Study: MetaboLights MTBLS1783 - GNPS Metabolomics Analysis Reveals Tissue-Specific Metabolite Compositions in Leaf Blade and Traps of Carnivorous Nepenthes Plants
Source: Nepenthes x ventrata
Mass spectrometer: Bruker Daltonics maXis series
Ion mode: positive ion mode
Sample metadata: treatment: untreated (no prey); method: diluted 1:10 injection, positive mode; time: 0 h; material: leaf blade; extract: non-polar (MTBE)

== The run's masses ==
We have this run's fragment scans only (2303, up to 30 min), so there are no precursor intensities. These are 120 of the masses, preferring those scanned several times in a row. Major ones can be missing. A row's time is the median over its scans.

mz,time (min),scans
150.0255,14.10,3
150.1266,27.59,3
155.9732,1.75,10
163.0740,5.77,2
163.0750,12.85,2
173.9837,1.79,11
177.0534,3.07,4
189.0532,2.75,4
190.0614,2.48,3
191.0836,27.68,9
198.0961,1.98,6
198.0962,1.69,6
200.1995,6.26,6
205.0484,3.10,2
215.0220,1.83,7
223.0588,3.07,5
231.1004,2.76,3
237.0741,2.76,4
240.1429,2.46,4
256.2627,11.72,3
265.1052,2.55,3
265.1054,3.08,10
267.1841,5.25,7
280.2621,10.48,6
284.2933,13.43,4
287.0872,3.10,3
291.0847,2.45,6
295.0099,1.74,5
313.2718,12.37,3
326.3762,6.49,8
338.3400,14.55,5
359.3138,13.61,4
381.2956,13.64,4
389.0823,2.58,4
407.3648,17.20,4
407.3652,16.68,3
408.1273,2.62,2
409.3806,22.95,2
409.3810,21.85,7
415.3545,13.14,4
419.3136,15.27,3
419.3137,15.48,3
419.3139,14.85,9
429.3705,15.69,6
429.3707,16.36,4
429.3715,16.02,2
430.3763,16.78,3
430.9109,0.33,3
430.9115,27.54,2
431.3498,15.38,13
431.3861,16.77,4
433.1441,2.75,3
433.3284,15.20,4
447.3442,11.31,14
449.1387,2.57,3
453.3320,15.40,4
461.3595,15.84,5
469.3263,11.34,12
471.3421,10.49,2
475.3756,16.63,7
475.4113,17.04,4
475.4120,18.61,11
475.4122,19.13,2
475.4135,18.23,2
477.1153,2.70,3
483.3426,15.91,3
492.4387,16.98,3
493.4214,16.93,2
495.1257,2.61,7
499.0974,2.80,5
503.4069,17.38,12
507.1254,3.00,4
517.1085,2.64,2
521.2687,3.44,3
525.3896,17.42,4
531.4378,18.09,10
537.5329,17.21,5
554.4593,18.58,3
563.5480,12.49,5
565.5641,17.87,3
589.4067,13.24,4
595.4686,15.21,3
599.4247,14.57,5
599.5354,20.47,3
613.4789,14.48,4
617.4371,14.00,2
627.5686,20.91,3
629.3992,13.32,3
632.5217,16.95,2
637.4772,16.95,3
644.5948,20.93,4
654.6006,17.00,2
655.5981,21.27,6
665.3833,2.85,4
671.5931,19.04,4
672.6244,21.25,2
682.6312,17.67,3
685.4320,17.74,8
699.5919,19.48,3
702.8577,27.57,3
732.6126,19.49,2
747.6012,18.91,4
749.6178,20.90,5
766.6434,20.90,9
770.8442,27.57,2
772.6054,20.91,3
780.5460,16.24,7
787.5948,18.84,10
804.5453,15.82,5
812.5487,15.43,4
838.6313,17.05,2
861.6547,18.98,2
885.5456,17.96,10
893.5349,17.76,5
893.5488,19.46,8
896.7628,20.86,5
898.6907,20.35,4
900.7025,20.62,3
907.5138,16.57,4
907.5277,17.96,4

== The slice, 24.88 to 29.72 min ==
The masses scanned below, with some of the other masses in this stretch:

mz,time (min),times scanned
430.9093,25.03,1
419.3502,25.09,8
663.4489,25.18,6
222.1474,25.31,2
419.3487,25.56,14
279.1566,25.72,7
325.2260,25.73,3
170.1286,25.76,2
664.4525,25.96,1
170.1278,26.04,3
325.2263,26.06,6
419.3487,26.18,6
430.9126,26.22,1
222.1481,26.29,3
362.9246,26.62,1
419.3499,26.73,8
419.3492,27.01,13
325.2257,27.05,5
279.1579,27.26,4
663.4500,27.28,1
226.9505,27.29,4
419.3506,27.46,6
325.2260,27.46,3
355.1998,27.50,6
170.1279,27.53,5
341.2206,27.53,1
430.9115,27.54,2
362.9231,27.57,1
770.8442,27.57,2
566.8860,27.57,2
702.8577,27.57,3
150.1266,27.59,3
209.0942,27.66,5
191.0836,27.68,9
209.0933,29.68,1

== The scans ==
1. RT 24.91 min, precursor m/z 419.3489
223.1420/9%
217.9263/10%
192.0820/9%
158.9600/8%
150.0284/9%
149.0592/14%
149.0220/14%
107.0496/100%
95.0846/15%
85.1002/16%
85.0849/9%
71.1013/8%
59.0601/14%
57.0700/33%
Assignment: Composition C27H47O3+; not identified further.
Structure candidates for C27H46O3 [M+H]+, most likely first: octadecyl 3-(4-hydroxyphenyl)propanoate, CCCCCCCCCCCCCCCCCCOC(=O)CCc1ccc(O)cc1 (19%) | nonadecyl 2-(4-hydroxyphenyl)acetate, CCCCCCCCCCCCCCCCCCCOC(=O)Cc1ccc(O)cc1 (13%) | 3-(4-hydroxyphenyl)propyl octadecanoate, CCCCCCCCCCCCCCCCCC(=O)OCCCc1ccc(O)cc1 (6%) | 3-(4-octadecoxyphenyl)propanoic acid, CCCCCCCCCCCCCCCCCCOc1ccc(CCC(=O)O)cc1 (6%) | not listed (56%)
Peak assignments: 149.0592 C9H9O2+ | 107.0496 C7H7O+ | 95.0846 C7H11+ | 85.1002 C6H13+ | 57.0700 C4H9+

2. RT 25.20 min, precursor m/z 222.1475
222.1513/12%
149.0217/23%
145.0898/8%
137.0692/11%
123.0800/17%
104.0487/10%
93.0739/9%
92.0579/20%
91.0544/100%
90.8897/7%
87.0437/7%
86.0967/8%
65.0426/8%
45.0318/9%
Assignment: Composition C13H20NO2+; not identified further.
Peak assignments: 123.0800 C8H11O+ (loss of C5H9NO) | 104.0487 C7H6N+ (loss of C6H14O2) | 91.0544 C7H7+ (loss of C6H13NO2) | 87.0437 C4H7O2+ (loss of C9H13N) | 86.0967 C5H12N+ (loss of C8H8O2)

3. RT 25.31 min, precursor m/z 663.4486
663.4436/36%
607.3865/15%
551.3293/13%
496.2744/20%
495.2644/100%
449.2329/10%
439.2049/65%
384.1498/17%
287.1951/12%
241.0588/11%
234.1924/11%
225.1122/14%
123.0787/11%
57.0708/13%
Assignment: C42H64O4P+; most likely C42H63O4P as [M+H]+. No structure assigned. Likely class: Organic phosphoric acids and derivatives.
Structure candidates for C42H63O4P [M+H]+, most likely first: Tris(2,4-di-tert-butylphenyl)phosphate, CC(C)(C)c1ccc(OP(=O)(Oc2ccc(C(C)(C)C)cc2C(C)(C)C)Oc2ccc(C(C)(C)C)cc2C(C)(C)C)c(C(C)(C)C)c1 (36%) | tris(2,6-ditert-butylphenyl) phosphate, CC(C)(C)c1cccc(C(C)(C)C)c1OP(=O)(Oc1c(C(C)(C)C)cccc1C(C)(C)C)Oc1c(C(C)(C)C)cccc1C(C)(C)C (12%) | tris(2,3-ditert-butylphenyl) phosphate, CC(C)(C)c1cccc(OP(=O)(Oc2cccc(C(C)(C)C)c2C(C)(C)C)Oc2cccc(C(C)(C)C)c2C(C)(C)C)c1C(C)(C)C (6%) | tris(2,5-ditert-butylphenyl) phosphate, CC(C)(C)c1ccc(C(C)(C)C)c(OP(=O)(Oc2cc(C(C)(C)C)ccc2C(C)(C)C)Oc2cc(C(C)(C)C)ccc2C(C)(C)C)c1 (6%) | not listed (40%)
Peak assignments: 607.3865 C38H56O4P+ (loss of C4H8) | 551.3293 C34H48O4P+ (loss of C8H16) | 496.2744 C30H41O4P+• | 495.2644 C30H40O4P+ (loss of C12H24) | 439.2049 C26H32O4P+ | 384.1498 C22H25O4P+• | 57.0708 C4H9+

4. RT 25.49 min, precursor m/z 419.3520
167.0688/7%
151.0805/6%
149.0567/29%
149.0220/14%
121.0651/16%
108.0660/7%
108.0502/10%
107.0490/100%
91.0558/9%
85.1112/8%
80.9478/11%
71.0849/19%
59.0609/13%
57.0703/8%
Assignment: C27H47O3+; most likely C27H46O3 as [M+H]+. No structure assigned.
Structure candidates for C27H46O3 [M+H]+, most likely first: octadecyl 3-(4-hydroxyphenyl)propanoate, CCCCCCCCCCCCCCCCCCOC(=O)CCc1ccc(O)cc1 (34%) | 3-(4-octadecoxyphenyl)propanoic acid, CCCCCCCCCCCCCCCCCCOc1ccc(CCC(=O)O)cc1 (4%) | not listed (62%)
Peak assignments: 167.0688 C9H11O3+ | 121.0651 C8H9O+ | 107.0490 C7H7O+ | 71.0849 C5H11+ | 57.0703 C4H9+

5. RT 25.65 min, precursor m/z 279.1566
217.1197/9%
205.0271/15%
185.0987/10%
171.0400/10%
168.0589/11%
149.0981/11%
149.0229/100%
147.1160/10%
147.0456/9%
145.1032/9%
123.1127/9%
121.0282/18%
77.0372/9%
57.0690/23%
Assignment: C16H23O4+; most likely C16H22O4 as [M+H]+. No structure assigned. Likely class: Benzene and substituted derivatives.
Structure candidates for C16H22O4 [M+H]+, most likely first: Dibutyl phthalate, CCCCOC(=O)c1ccccc1C(=O)OCCCC (29%) | Diisobutyl phthalate, CC(C)COC(=O)c1ccccc1C(=O)OCC(C)C (6%) | Octyl hydrogen phthalate, CCCCCCCCOC(=O)c1ccccc1C(=O)O (5%) | Butyl isobutyl phthalate, CCCCOC(=O)c1ccccc1C(=O)OCC(C)C (4%) | not listed (56%)
Peak assignments: 149.0229 C8H5O3+ (loss of C8H18O) | 147.1160 C11H15+ (loss of C5H8O4) | 121.0282 C7H5O2+ (loss of C9H18O2) | 77.0372 C6H5+ | 57.0690 C4H9+

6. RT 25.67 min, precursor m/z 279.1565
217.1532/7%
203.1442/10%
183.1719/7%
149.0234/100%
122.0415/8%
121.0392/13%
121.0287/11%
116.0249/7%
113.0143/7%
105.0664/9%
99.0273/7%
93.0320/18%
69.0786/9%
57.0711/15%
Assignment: C16H23O4+; most likely C16H22O4 as [M+H]+. No structure assigned.
Structure candidates for C16H22O4 [M+H]+, most likely first: Dibutyl phthalate, CCCCOC(=O)c1ccccc1C(=O)OCCCC (21%) | Diisobutyl phthalate, CC(C)COC(=O)c1ccccc1C(=O)OCC(C)C (10%) | Octyl hydrogen phthalate, CCCCCCCCOC(=O)c1ccccc1C(=O)O (9%) | Butyl isobutyl phthalate, CCCCOC(=O)c1ccccc1C(=O)OCC(C)C (5%) | 2-Methyl butyl propyl phthalate, CCCOC(=O)c1ccccc1C(=O)OCC(C)CC (5%) | not listed (50%)
Peak assignments: 203.1442 C14H19O+ (loss of C2H4O3) | 149.0234 C8H5O3+ (loss of C8H18O) | 121.0287 C7H5O2+ (loss of C9H18O2)

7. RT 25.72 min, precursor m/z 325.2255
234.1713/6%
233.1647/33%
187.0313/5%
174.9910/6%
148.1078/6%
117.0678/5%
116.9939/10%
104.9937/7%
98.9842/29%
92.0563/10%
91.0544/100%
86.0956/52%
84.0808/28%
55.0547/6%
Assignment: Denatonium, CC[N+](CC)(CC(=O)Nc1c(C)cccc1C)Cc1ccccc1 or a close isomer (C21H29N2O, [M]+).
Structure candidates for C21H29N2O [M]+, most likely first: Denatonium, CC[N+](CC)(CC(=O)Nc1c(C)cccc1C)Cc1ccccc1 (43%) | not listed (57%)
Peak assignments: 233.1647 C14H21N2O+ (loss of C7H8) | 91.0544 C7H7+ | 86.0956 C5H12N+ | 84.0808 C5H10N+ | 55.0547 C4H7+

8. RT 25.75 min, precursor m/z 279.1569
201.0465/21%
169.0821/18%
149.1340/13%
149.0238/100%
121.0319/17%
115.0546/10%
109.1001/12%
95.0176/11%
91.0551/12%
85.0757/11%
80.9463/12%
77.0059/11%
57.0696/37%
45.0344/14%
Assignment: C16H23O4+; most likely C16H22O4 as [M+H]+. No structure assigned.
Structure candidates for C16H22O4 [M+H]+, most likely first: Dibutyl phthalate, CCCCOC(=O)c1ccccc1C(=O)OCCCC (29%) | Diisobutyl phthalate, CC(C)COC(=O)c1ccccc1C(=O)OCC(C)C (15%) | O=C1CCC2(CC1)OOC1(O2)C2CC3CC(C2)CC1C3 (7%) | Butyl isobutyl phthalate, CCCCOC(=O)c1ccccc1C(=O)OCC(C)C (3%) | Octyl hydrogen phthalate, CCCCCCCCOC(=O)c1ccccc1C(=O)O (3%) | not listed (43%)
Peak assignments: 149.0238 C8H5O3+ (loss of C8H18O) | 115.0546 C9H7+ (loss of C7H16O4) | 109.1001 C8H13+ (loss of C8H10O4) | 91.0551 C7H7+ (loss of C9H16O4) | 57.0696 C4H9+ | 45.0344 C2H5O+

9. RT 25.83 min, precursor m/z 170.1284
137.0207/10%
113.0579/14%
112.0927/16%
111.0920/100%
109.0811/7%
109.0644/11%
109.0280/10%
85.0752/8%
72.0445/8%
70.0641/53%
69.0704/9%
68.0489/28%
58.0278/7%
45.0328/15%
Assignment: Composition C8H16N3O+; not identified further.
Peak assignments: 111.0920 C6H11N2+ (loss of C2H5NO) | 109.0644 C7H9O+ (loss of CH7N3) | 85.0752 C4H9N2+ (loss of C4H7NO) | 72.0445 C3H6NO+ (loss of C5H10N2) | 70.0641 C4H8N+ (loss of C4H8N2O) | 69.0704 C5H9+ (loss of C3H7N3O) | 68.0489 C4H6N+ (loss of C4H10N2O) | 58.0278 C2H4NO+ (loss of C6H12N2) | 45.0328 C2H5O+ (loss of C6H11N3)

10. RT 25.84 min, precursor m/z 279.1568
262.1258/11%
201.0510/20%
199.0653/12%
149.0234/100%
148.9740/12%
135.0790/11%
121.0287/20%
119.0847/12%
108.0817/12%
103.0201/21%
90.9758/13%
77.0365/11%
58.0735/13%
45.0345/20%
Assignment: C16H23O4+; most likely C16H22O4 as [M+H]+. No structure assigned. Likely class: Benzene and substituted derivatives.
Structure candidates for C16H22O4 [M+H]+, most likely first: Diisobutyl phthalate, CC(C)COC(=O)c1ccccc1C(=O)OCC(C)C (7%) | Octyl hydrogen phthalate, CCCCCCCCOC(=O)c1ccccc1C(=O)O (4%) | Dibutyl phthalate, CCCCOC(=O)c1ccccc1C(=O)OCCCC (3%) | not listed (86%)
Peak assignments: 149.0234 C8H5O3+ (loss of C8H18O) | 135.0790 C9H11O+ (loss of C7H12O3) | 121.0287 C7H5O2+ (loss of C9H18O2) | 119.0847 C9H11+ (loss of C7H12O4) | 45.0345 C2H5O+

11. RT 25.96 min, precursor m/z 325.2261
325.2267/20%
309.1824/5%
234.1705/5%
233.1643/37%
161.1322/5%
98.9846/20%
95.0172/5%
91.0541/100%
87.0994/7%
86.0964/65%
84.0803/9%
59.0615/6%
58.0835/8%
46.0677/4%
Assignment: Denatonium, CC[N+](CC)(CC(=O)Nc1c(C)cccc1C)Cc1ccccc1 or a close isomer (C21H29N2O, [M]+).
Structure candidates for C21H29N2O [M]+, most likely first: Denatonium, CC[N+](CC)(CC(=O)Nc1c(C)cccc1C)Cc1ccccc1 (43%) | not listed (57%)
Peak assignments: 325.2267 C21H29N2O+ (precursor) | 233.1643 C14H21N2O+ (loss of C7H8) | 161.1322 C12H17+ (loss of C9H12N2O) | 91.0541 C7H7+ | 86.0964 C5H12N+ | 84.0803 C5H10N+

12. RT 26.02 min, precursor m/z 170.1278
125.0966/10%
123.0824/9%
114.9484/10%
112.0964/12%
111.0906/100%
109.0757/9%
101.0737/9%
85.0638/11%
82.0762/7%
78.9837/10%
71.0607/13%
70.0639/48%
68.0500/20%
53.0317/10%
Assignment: C8H16N3O+; most likely C8H15N3O as [M+H]+. No structure assigned.
Peak assignments: 111.0906 C6H11N2+ (loss of C2H5NO) | 109.0757 C6H9N2+ (loss of C2H7NO) | 85.0638 C5H9O+ (loss of C3H7N3) | 71.0607 C3H7N2+ (loss of C5H9NO) | 70.0639 C4H8N+ (loss of C4H8N2O) | 68.0500 C4H6N+ (loss of C4H10N2O)

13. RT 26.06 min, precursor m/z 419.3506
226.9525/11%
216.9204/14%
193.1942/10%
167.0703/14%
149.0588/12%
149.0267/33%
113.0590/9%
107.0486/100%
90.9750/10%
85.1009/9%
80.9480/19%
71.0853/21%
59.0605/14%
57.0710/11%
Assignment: C27H47O3+; most likely C27H46O3 as [M+H]+. No structure assigned.
Structure candidates for C27H46O3 [M+H]+, most likely first: octadecyl 3-(4-hydroxyphenyl)propanoate, CCCCCCCCCCCCCCCCCCOC(=O)CCc1ccc(O)cc1 (34%) | 3-(4-octadecoxyphenyl)propanoic acid, CCCCCCCCCCCCCCCCCCOc1ccc(CCC(=O)O)cc1 (4%) | not listed (62%)
Peak assignments: 193.1942 C14H25+ | 167.0703 C9H11O3+ | 149.0588 C9H9O2+ | 113.0590 C6H9O2+ | 107.0486 C7H7O+ | 85.1009 C6H13+ | 71.0853 C5H11+ | 57.0710 C4H9+

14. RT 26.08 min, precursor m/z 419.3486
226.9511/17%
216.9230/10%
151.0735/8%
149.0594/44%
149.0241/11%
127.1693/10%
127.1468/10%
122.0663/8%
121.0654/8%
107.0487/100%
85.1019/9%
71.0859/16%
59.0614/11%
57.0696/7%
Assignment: C27H47O3+; most likely C27H46O3 as [M+H]+. No structure assigned.
Structure candidates for C27H46O3 [M+H]+, most likely first: octadecyl 3-(4-hydroxyphenyl)propanoate, CCCCCCCCCCCCCCCCCCOC(=O)CCc1ccc(O)cc1 (34%) | 3-(4-octadecoxyphenyl)propanoic acid, CCCCCCCCCCCCCCCCCCOc1ccc(CCC(=O)O)cc1 (4%) | not listed (62%)
Peak assignments: 149.0594 C9H9O2+ | 127.1468 C9H19+ | 121.0654 C8H9O+ | 107.0487 C7H7O+ | 85.1019 C6H13+ | 71.0859 C5H11+ | 57.0696 C4H9+

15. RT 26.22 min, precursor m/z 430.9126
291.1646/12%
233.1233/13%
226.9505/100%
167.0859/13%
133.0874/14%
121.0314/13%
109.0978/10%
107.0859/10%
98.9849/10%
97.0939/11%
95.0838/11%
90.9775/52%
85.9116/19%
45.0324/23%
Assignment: Small ions: 107.0859 C8H11+, 45.0324 C2H5O+. No confident formula. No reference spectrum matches.

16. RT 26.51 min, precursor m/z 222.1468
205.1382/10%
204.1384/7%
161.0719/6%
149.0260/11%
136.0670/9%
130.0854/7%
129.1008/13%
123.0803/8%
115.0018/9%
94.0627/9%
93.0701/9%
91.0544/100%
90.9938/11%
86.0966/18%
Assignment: Composition C13H20NO2+; not identified further.
Peak assignments: 204.1384 C13H18NO+ (loss of H2O) | 130.0854 C6H12NO2+ (loss of C7H8) | 123.0803 C8H11O+ (loss of C5H9NO) | 93.0701 C7H9+ (loss of C6H11NO2) | 91.0544 C7H7+ (loss of C6H13NO2) | 86.0966 C5H12N+ (loss of C8H8O2)

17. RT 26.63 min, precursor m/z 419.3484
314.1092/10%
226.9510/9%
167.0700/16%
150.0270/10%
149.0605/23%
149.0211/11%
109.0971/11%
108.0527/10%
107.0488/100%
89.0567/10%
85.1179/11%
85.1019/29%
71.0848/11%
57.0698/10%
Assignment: Composition C27H47O3+; not identified further.
Structure candidates for C27H46O3 [M+H]+, most likely first: octadecyl 3-(4-hydroxyphenyl)propanoate, CCCCCCCCCCCCCCCCCCOC(=O)CCc1ccc(O)cc1 (14%) | CC(C)(C)CCCCCCOC(=O)CCc1cc(C(C)(C)C)c(O)c(C(C)(C)C)c1 (5%) | not listed (81%)
Peak assignments: 167.0700 C9H11O3+ | 149.0605 C9H9O2+ | 107.0488 C7H7O+ | 85.1019 C6H13+ | 71.0848 C5H11+ | 57.0698 C4H9+

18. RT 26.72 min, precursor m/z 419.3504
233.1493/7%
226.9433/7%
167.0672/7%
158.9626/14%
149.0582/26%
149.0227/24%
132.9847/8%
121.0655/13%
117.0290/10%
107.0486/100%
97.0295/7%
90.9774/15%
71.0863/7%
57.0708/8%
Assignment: C27H47O3+; most likely C27H46O3 as [M+H]+. No structure assigned.
Structure candidates for C27H46O3 [M+H]+, most likely first: octadecyl 3-(4-hydroxyphenyl)propanoate, CCCCCCCCCCCCCCCCCCOC(=O)CCc1ccc(O)cc1 (34%) | 3-(4-octadecoxyphenyl)propanoic acid, CCCCCCCCCCCCCCCCCCOc1ccc(CCC(=O)O)cc1 (4%) | not listed (62%)
Peak assignments: 149.0582 C9H9O2+ | 121.0655 C8H9O+ | 107.0486 C7H7O+ | 71.0863 C5H11+ | 57.0708 C4H9+

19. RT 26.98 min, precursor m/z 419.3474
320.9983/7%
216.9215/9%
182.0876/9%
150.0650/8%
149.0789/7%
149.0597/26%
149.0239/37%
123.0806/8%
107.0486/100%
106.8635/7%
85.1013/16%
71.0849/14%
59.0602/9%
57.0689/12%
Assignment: C27H47O3+; most likely C27H46O3 as [M+H]+. No structure assigned.
Structure candidates for C27H46O3 [M+H]+, most likely first: octadecyl 3-(4-hydroxyphenyl)propanoate, CCCCCCCCCCCCCCCCCCOC(=O)CCc1ccc(O)cc1 (34%) | 3-(4-octadecoxyphenyl)propanoic acid, CCCCCCCCCCCCCCCCCCOc1ccc(CCC(=O)O)cc1 (4%) | not listed (62%)
Peak assignments: 149.0597 C9H9O2+ | 123.0806 C8H11O+ | 107.0486 C7H7O+ | 85.1013 C6H13+ | 71.0849 C5H11+ | 57.0689 C4H9+

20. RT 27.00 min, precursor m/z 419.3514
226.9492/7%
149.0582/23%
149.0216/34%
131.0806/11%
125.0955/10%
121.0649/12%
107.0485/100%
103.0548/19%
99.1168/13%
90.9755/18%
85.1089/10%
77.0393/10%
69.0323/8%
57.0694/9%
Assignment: C27H47O3+; most likely C27H46O3 as [M+H]+. No structure assigned.
Structure candidates for C27H46O3 [M+H]+, most likely first: octadecyl 3-(4-hydroxyphenyl)propanoate, CCCCCCCCCCCCCCCCCCOC(=O)CCc1ccc(O)cc1 (33%) | 3-(4-octadecoxyphenyl)propanoic acid, CCCCCCCCCCCCCCCCCCOc1ccc(CCC(=O)O)cc1 (4%) | not listed (63%)
Peak assignments: 149.0582 C9H9O2+ | 125.0955 C8H13O+ | 121.0649 C8H9O+ | 107.0485 C7H7O+ | 103.0548 C8H7+ | 99.1168 C7H15+ | 77.0393 C6H5+ | 69.0323 C4H5O+ | 57.0694 C4H9+

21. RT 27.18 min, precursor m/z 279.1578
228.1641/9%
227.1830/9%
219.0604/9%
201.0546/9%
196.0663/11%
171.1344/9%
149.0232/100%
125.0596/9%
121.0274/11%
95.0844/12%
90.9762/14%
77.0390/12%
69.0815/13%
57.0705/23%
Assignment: C16H23O4+; most likely C16H22O4 as [M+H]+. No structure assigned. Likely class: Benzene and substituted derivatives.
Structure candidates for C16H22O4 [M+H]+, most likely first: Dibutyl phthalate, CCCCOC(=O)c1ccccc1C(=O)OCCCC (26%) | O=C1CCC2(CC1)OOC1(O2)C2CC3CC(C2)CC1C3 (7%) | Diisobutyl phthalate, CC(C)COC(=O)c1ccccc1C(=O)OCC(C)C (6%) | not listed (61%)
Peak assignments: 149.0232 C8H5O3+ (loss of C8H18O) | 125.0596 C7H9O2+ (loss of C9H14O2) | 121.0274 C7H5O2+ (loss of C9H18O2) | 95.0844 C7H11+ (loss of C9H12O4) | 77.0390 C6H5+ | 57.0705 C4H9+

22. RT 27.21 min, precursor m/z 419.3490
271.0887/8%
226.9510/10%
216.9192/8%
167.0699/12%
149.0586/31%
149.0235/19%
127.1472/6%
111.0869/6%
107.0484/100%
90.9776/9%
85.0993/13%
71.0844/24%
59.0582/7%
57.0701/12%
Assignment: C27H47O3+; most likely C27H46O3 as [M+H]+. No structure assigned.
Structure candidates for C27H46O3 [M+H]+, most likely first: octadecyl 3-(4-hydroxyphenyl)propanoate, CCCCCCCCCCCCCCCCCCOC(=O)CCc1ccc(O)cc1 (34%) | 3-(4-octadecoxyphenyl)propanoic acid, CCCCCCCCCCCCCCCCCCOc1ccc(CCC(=O)O)cc1 (4%) | not listed (62%)
Peak assignments: 167.0699 C9H11O3+ | 149.0586 C9H9O2+ | 127.1472 C9H19+ | 107.0484 C7H7O+ | 71.0844 C5H11+ | 57.0701 C4H9+

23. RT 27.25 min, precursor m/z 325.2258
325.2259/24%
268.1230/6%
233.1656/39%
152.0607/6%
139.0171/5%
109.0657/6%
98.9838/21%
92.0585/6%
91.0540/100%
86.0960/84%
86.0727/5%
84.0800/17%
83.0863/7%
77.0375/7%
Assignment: Denatonium, CC[N+](CC)(CC(=O)Nc1c(C)cccc1C)Cc1ccccc1 or a close isomer (C21H29N2O, [M]+). Likely class: Carboxylic acids and derivatives.
Structure candidates for C21H29N2O [M]+, most likely first: Denatonium, CC[N+](CC)(CC(=O)Nc1c(C)cccc1C)Cc1ccccc1 (43%) | not listed (57%)
Peak assignments: 325.2259 C21H29N2O+ (precursor) | 233.1656 C14H21N2O+ (loss of C7H8) | 109.0657 C7H9O+ | 91.0540 C7H7+ | 86.0960 C5H12N+ | 84.0800 C5H10N+ | 83.0863 C6H11+ | 77.0375 C6H5+

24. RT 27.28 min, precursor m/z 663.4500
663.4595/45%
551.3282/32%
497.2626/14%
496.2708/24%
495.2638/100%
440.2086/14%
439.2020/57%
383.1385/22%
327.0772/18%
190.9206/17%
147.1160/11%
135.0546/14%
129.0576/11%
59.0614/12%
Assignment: C42H64O4P+; most likely C42H63O4P as [M+H]+. No structure assigned.
Structure candidates for C42H63O4P [M+H]+, most likely first: Tris(2,4-di-tert-butylphenyl)phosphate, CC(C)(C)c1ccc(OP(=O)(Oc2ccc(C(C)(C)C)cc2C(C)(C)C)Oc2ccc(C(C)(C)C)cc2C(C)(C)C)c(C(C)(C)C)c1 (22%) | not listed (78%)
Peak assignments: 663.4595 C42H64O4P+ (precursor) | 551.3282 C34H48O4P+ (loss of C8H16) | 496.2708 C30H41O4P+• | 495.2638 C30H40O4P+ (loss of C12H24) | 440.2086 C26H33O4P+• | 439.2020 C26H32O4P+ | 383.1385 C22H24O4P+ | 327.0772 C18H16O4P+ | 147.1160 C11H15+

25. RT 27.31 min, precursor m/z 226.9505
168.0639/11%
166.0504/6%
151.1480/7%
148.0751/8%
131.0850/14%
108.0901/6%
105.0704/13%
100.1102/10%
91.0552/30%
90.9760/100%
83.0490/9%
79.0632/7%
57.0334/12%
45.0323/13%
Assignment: No confident formula. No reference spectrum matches.

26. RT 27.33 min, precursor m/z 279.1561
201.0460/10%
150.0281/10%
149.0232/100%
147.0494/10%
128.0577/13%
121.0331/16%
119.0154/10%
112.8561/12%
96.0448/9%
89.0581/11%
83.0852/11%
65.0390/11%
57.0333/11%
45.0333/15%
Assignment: C16H23O4+; most likely C16H22O4 as [M+H]+. No structure assigned. Likely class: Benzene and substituted derivatives.
Peak assignments: 149.0232 C8H5O3+ (loss of C8H18O) | 83.0852 C6H11+ (loss of C10H12O4) | 65.0390 C5H5+ | 57.0333 C3H5O+ | 45.0333 C2H5O+

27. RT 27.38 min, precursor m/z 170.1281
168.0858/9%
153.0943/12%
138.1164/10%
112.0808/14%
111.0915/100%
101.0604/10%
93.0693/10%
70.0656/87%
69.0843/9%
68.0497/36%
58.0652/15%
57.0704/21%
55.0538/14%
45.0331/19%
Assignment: C8H16N3O+; most likely C8H15N3O as [M+H]+. No structure assigned.
Peak assignments: 111.0915 C6H11N2+ (loss of C2H5NO) | 93.0693 C7H9+ (loss of CH7N3O) | 70.0656 C4H8N+ (loss of C4H8N2O) | 68.0497 C4H6N+ (loss of C4H10N2O) | 58.0652 C3H8N+ (loss of C5H8N2O) | 57.0704 C4H9+ (loss of C4H7N3O) | 55.0538 C4H7+ (loss of C4H9N3O) | 45.0331 C2H5O+ (loss of C6H11N3)

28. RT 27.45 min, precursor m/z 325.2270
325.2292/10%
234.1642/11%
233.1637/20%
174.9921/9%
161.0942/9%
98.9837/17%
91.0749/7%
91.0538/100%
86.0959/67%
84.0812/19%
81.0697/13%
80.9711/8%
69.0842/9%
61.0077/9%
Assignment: Tentative: Denatonium (C21H29N2O, [M]+), CC[N+](CC)(CC(=O)Nc1c(C)cccc1C)Cc1ccccc1, or a close isomer.
Peak assignments: 325.2292 C21H29N2O+ (precursor) | 233.1637 C14H21N2O+ (loss of C7H8) | 91.0538 C7H7+ | 86.0959 C5H12N+ | 84.0812 C5H10N+

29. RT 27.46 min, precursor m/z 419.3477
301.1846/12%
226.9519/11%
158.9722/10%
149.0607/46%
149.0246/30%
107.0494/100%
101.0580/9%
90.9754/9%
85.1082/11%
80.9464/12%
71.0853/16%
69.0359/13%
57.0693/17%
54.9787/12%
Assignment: Ion formula probably C27H47O3+.

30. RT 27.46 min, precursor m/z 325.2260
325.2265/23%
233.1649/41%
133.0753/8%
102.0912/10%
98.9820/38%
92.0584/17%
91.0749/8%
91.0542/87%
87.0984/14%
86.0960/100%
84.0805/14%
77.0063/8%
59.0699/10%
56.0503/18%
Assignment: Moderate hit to Denatonium, CC[N+](CC)(CC(=O)Nc1c(C)cccc1C)Cc1ccccc1; C21H29N2O as [M]+. The formula is firmer than the structure.
Peak assignments: 325.2265 C21H29N2O+ (precursor) | 233.1649 C14H21N2O+ (loss of C7H8) | 91.0542 C7H7+ | 86.0960 C5H12N+ | 84.0805 C5H10N+ | 56.0503 C3H6N+

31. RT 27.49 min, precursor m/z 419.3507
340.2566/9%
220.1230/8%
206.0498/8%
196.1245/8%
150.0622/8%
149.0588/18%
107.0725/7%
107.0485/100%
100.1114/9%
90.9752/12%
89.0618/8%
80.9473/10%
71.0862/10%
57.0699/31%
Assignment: C27H47O3+; most likely C27H46O3 as [M+H]+. No structure assigned. Likely class: Fatty Acyls.
Structure candidates for C27H46O3 [M+H]+, most likely first: octadecyl 3-(4-hydroxyphenyl)propanoate, CCCCCCCCCCCCCCCCCCOC(=O)CCc1ccc(O)cc1 (23%) | not listed (77%)
Peak assignments: 149.0588 C9H9O2+ | 107.0485 C7H7O+ | 71.0862 C5H11+ | 57.0699 C4H9+

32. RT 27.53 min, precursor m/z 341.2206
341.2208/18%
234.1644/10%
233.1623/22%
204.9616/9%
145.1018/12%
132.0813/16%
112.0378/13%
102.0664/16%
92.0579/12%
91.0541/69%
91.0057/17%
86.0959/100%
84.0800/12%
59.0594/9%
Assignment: C21H29N2O2+; most likely C21H28N2O2 as [M+H]+. No structure assigned.
Peak assignments: 341.2208 C21H29N2O2+ (precursor) | 145.1018 C11H13+ (loss of C10H16N2O2) | 132.0813 C9H10N+ | 91.0541 C7H7+ | 86.0959 C5H12N+ | 84.0800 C5H10N+ | 59.0594 C2H7N2+

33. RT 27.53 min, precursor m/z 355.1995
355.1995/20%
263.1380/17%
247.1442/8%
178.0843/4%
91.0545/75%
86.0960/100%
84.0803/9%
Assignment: Ion formula probably C21H27N2O3+. This scan alone may not settle the call.
Peak assignments: 355.1995 C21H27N2O3+ (precursor) | 263.1380 C14H19N2O3+ (loss of C7H8) | 247.1442 C14H19N2O2+ (loss of C7H8O) | 91.0545 C7H7+ | 86.0960 C5H12N+ | 84.0803 C5H10N+

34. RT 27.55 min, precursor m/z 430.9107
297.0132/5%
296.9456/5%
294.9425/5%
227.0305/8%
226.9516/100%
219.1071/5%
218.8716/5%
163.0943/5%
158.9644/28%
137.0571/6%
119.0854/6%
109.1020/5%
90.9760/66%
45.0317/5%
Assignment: Likely salt cluster ion.

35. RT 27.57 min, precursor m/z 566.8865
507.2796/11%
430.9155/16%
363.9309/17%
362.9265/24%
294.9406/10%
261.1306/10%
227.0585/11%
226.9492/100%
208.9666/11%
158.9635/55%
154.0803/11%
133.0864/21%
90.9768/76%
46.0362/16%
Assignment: Likely salt cluster ion. This scan alone may not settle the call.

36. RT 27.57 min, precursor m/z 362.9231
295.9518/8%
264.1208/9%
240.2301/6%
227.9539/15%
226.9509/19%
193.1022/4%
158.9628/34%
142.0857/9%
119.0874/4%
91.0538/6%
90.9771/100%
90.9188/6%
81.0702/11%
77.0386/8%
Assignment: Likely salt cluster ion.

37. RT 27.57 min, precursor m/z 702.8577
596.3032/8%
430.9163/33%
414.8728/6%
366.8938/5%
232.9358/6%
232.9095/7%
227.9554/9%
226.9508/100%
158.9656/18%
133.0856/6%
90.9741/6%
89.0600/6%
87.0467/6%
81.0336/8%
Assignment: Reads as salt cluster ion (C7H14O21P2Na9+). This scan alone may not settle the call.

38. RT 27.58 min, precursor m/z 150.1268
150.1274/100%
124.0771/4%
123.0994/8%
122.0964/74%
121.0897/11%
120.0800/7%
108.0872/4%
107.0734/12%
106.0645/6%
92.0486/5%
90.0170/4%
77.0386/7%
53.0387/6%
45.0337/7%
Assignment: C10H16N+; most likely C10H16N as [M]+. No structure assigned. Likely class: Pyridines and derivatives.
Structure candidates for C10H16N [M]+, most likely first: 1-ethyl-2,4,6-trimethylpyridin-1-ium, CC[n+]1c(C)cc(C)cc1C (6%) | 1-ethyl-2,3,4-trimethylpyridin-1-ium, CC[n+]1ccc(C)c(C)c1C (4%) | CC[n+]1cc(C)c(C)c(C)c1 (in silico) (4%) | CC[n+]1cc(C)cc(C)c1C (in silico) (3%) | not listed (83%)
Peak assignments: 150.1274 C10H16N+ (precursor) | 122.0964 C8H12N+ (loss of C2H4) | 120.0800 C8H10N+ (loss of C2H6) | 107.0734 C7H9N+• | 106.0645 C7H8N+ (loss of C3H8) | 92.0486 C6H6N+ (loss of C4H10) | 77.0386 C6H5+ (loss of C4H11N) | 53.0387 C4H5+ (loss of C6H11N)

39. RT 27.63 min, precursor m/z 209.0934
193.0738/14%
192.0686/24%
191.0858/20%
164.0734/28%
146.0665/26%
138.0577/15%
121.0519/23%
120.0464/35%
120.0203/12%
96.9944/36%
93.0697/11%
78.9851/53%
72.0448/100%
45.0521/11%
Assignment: C7H17N2O3S+; most likely C7H16N2O3S as [M+H]+. No structure assigned.
Peak assignments: 192.0686 C7H14NO3S+ (loss of NH3) | 191.0858 C7H15N2O2S+ (loss of H2O) | 164.0734 C6H14NO2S+ (loss of CH3NO) | 138.0577 C4H12NO2S+ (loss of C3H5NO) | 120.0464 C4H10NOS+ (loss of C3H7NO2) | 96.9944 CH5O3S+ (loss of C6H12N2) | 93.0697 C7H9+ | 78.9851 CH3O2S+ (loss of C6H14N2O) | 72.0448 C3H6NO+ (loss of C4H11NO2S)

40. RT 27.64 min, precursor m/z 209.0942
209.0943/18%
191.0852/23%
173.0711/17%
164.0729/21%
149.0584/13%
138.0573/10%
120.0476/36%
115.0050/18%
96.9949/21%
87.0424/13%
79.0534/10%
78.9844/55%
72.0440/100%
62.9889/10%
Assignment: C7H17N2O3S+; most likely C7H16N2O3S as [M+H]+. No structure assigned.
Peak assignments: 209.0943 C7H17N2O3S+ (precursor) | 191.0852 C7H15N2O2S+ (loss of H2O) | 164.0729 C6H14NO2S+ (loss of CH3NO) | 138.0573 C4H12NO2S+ (loss of C3H5NO) | 120.0476 C4H10NOS+ (loss of C3H7NO2) | 96.9949 CH5O3S+ (loss of C6H12N2) | 79.0534 C6H7+ | 78.9844 CH3O2S+ (loss of C6H14N2O) | 72.0440 C3H6NO+ (loss of C4H11NO2S) | 62.9889 CH3OS+ (loss of C6H14N2O2)

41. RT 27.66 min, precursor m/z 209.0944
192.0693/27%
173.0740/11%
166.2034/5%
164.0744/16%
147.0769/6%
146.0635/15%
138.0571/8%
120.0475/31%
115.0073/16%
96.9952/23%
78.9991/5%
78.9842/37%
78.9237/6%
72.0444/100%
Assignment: C7H17N2O3S+; most likely C7H16N2O3S as [M+H]+. No structure assigned.
Peak assignments: 192.0693 C7H14NO3S+ (loss of NH3) | 173.0740 C7H13N2OS+ (loss of 2 H2O) | 164.0744 C6H14NO2S+ (loss of CH3NO) | 147.0769 C5H11N2O3+ (loss of C2H6S) | 146.0635 C6H12NOS+ (loss of CH5NO2) | 138.0571 C4H12NO2S+ (loss of C3H5NO) | 120.0475 C4H10NOS+ (loss of C3H7NO2) | 96.9952 CH5O3S+ (loss of C6H12N2) | 78.9842 CH3O2S+ (loss of C6H14N2O) | 72.0444 C3H6NO+ (loss of C4H11NO2S)

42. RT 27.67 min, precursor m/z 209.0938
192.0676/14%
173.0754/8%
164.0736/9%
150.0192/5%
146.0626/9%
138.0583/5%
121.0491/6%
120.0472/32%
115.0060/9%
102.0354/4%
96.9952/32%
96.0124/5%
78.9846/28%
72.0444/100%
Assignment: C7H17N2O3S+; most likely C7H16N2O3S as [M+H]+. No structure assigned.
Peak assignments: 192.0676 C7H14NO3S+ (loss of NH3) | 164.0736 C6H14NO2S+ (loss of CH3NO) | 146.0626 C6H12NOS+ (loss of CH5NO2) | 138.0583 C4H12NO2S+ (loss of C3H5NO) | 120.0472 C4H10NOS+ (loss of C3H7NO2) | 96.9952 CH5O3S+ (loss of C6H12N2) | 78.9846 CH3O2S+ (loss of C6H14N2O) | 72.0444 C3H6NO+ (loss of C4H11NO2S)

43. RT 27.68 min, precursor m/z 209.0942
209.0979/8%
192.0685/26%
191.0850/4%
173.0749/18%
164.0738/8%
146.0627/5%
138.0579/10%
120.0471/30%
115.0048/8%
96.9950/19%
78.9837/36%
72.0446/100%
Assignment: C7H17N2O3S+; most likely C7H16N2O3S as [M+H]+. No structure assigned.
Peak assignments: 192.0685 C7H14NO3S+ (loss of NH3) | 191.0850 C7H15N2O2S+ (loss of H2O) | 173.0749 C7H13N2OS+ (loss of 2 H2O) | 164.0738 C6H14NO2S+ (loss of CH3NO) | 146.0627 C6H12NOS+ (loss of CH5NO2) | 138.0579 C4H12NO2S+ (loss of C3H5NO) | 120.0471 C4H10NOS+ (loss of C3H7NO2) | 96.9950 CH5O3S+ (loss of C6H12N2) | 78.9837 CH3O2S+ (loss of C6H14N2O) | 72.0446 C3H6NO+ (loss of C4H11NO2S)

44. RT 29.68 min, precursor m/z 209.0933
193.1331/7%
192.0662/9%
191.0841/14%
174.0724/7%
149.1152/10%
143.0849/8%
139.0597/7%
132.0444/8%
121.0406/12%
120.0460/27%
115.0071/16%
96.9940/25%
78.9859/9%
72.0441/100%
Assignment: Ion formula probably C7H17N2O3S+. The call may need more than this one scan.
Peak assignments: 191.0841 C7H15N2O2S+ (loss of H2O) | 96.9940 CH5O3S+ (loss of C6H12N2) | 78.9859 CH3O2S+ (loss of C6H14N2O) | 72.0441 C3H6NO+ (loss of C4H11NO2S)

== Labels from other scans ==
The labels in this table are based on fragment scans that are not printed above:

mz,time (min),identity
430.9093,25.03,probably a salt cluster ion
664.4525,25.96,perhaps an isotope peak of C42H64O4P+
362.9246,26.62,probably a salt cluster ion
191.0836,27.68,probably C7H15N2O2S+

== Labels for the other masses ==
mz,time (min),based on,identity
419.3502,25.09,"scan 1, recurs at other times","C27H47O3+ (perhaps background, or a peak's tail)"
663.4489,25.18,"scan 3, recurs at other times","probably C42H63O4P [M+H]+ (perhaps background, or a peak's tail)"
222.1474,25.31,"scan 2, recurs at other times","C13H20NO2+ (perhaps background, or a peak's tail)"
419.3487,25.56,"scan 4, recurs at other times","probably C27H46O3 [M+H]+ (perhaps background, or a peak's tail)"
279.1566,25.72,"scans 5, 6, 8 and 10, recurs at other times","probably C16H22O4 [M+H]+ (perhaps background, or a peak's tail)"
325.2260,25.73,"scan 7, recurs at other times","Denatonium or an isomer, C21H29N2O [M]+, usually a lab contaminant (perhaps background, or a peak's tail)"
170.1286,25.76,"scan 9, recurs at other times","C8H16N3O+ (perhaps background, or a peak's tail)"
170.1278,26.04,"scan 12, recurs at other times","probably C8H15N3O [M+H]+ (perhaps background, or a peak's tail)"
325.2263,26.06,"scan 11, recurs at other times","Denatonium or an isomer, C21H29N2O [M]+, usually a lab contaminant (perhaps background, or a peak's tail)"
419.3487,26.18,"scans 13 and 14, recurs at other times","probably C27H46O3 [M+H]+ (perhaps background, or a peak's tail)"
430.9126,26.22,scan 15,unknown
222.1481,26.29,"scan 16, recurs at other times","C13H20NO2+ (perhaps background, or a peak's tail)"
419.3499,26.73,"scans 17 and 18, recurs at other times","probably C27H46O3 [M+H]+ (perhaps background, or a peak's tail)"
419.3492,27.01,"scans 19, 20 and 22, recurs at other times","probably C27H46O3 [M+H]+ (perhaps background, or a peak's tail)"
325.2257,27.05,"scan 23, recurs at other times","Denatonium or an isomer, C21H29N2O [M]+, usually a lab contaminant (perhaps background, or a peak's tail)"
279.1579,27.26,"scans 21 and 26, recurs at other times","probably C16H22O4 [M+H]+ (perhaps background, or a peak's tail)"
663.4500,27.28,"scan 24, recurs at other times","probably C42H63O4P [M+H]+ (perhaps background, or a peak's tail)"
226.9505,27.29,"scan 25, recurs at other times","unknown (perhaps background, or a peak's tail)"
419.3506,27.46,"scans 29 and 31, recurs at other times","probably C27H46O3 [M+H]+ (perhaps background, or a peak's tail)"
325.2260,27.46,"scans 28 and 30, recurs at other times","tentatively Denatonium or an isomer, C21H29N2O [M]+, usually a lab contaminant (perhaps background, or a peak's tail)"
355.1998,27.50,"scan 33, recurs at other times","tentatively C21H27N2O3+ (perhaps background, or a peak's tail)"
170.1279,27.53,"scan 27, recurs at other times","probably C8H15N3O [M+H]+ (perhaps background, or a peak's tail)"
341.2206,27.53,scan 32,probably C21H28N2O2 [M+H]+
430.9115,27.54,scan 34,probably a salt cluster ion
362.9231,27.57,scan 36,probably a salt cluster ion
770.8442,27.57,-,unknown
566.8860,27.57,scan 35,probably a salt cluster ion
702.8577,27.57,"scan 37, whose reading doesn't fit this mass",unknown
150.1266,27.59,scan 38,probably C10H16N [M]+
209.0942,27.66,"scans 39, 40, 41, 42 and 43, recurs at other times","probably C7H16N2O3S [M+H]+ (perhaps background, or a peak's tail)"
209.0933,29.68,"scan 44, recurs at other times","tentatively C7H17N2O3S+ (perhaps background, or a peak's tail)"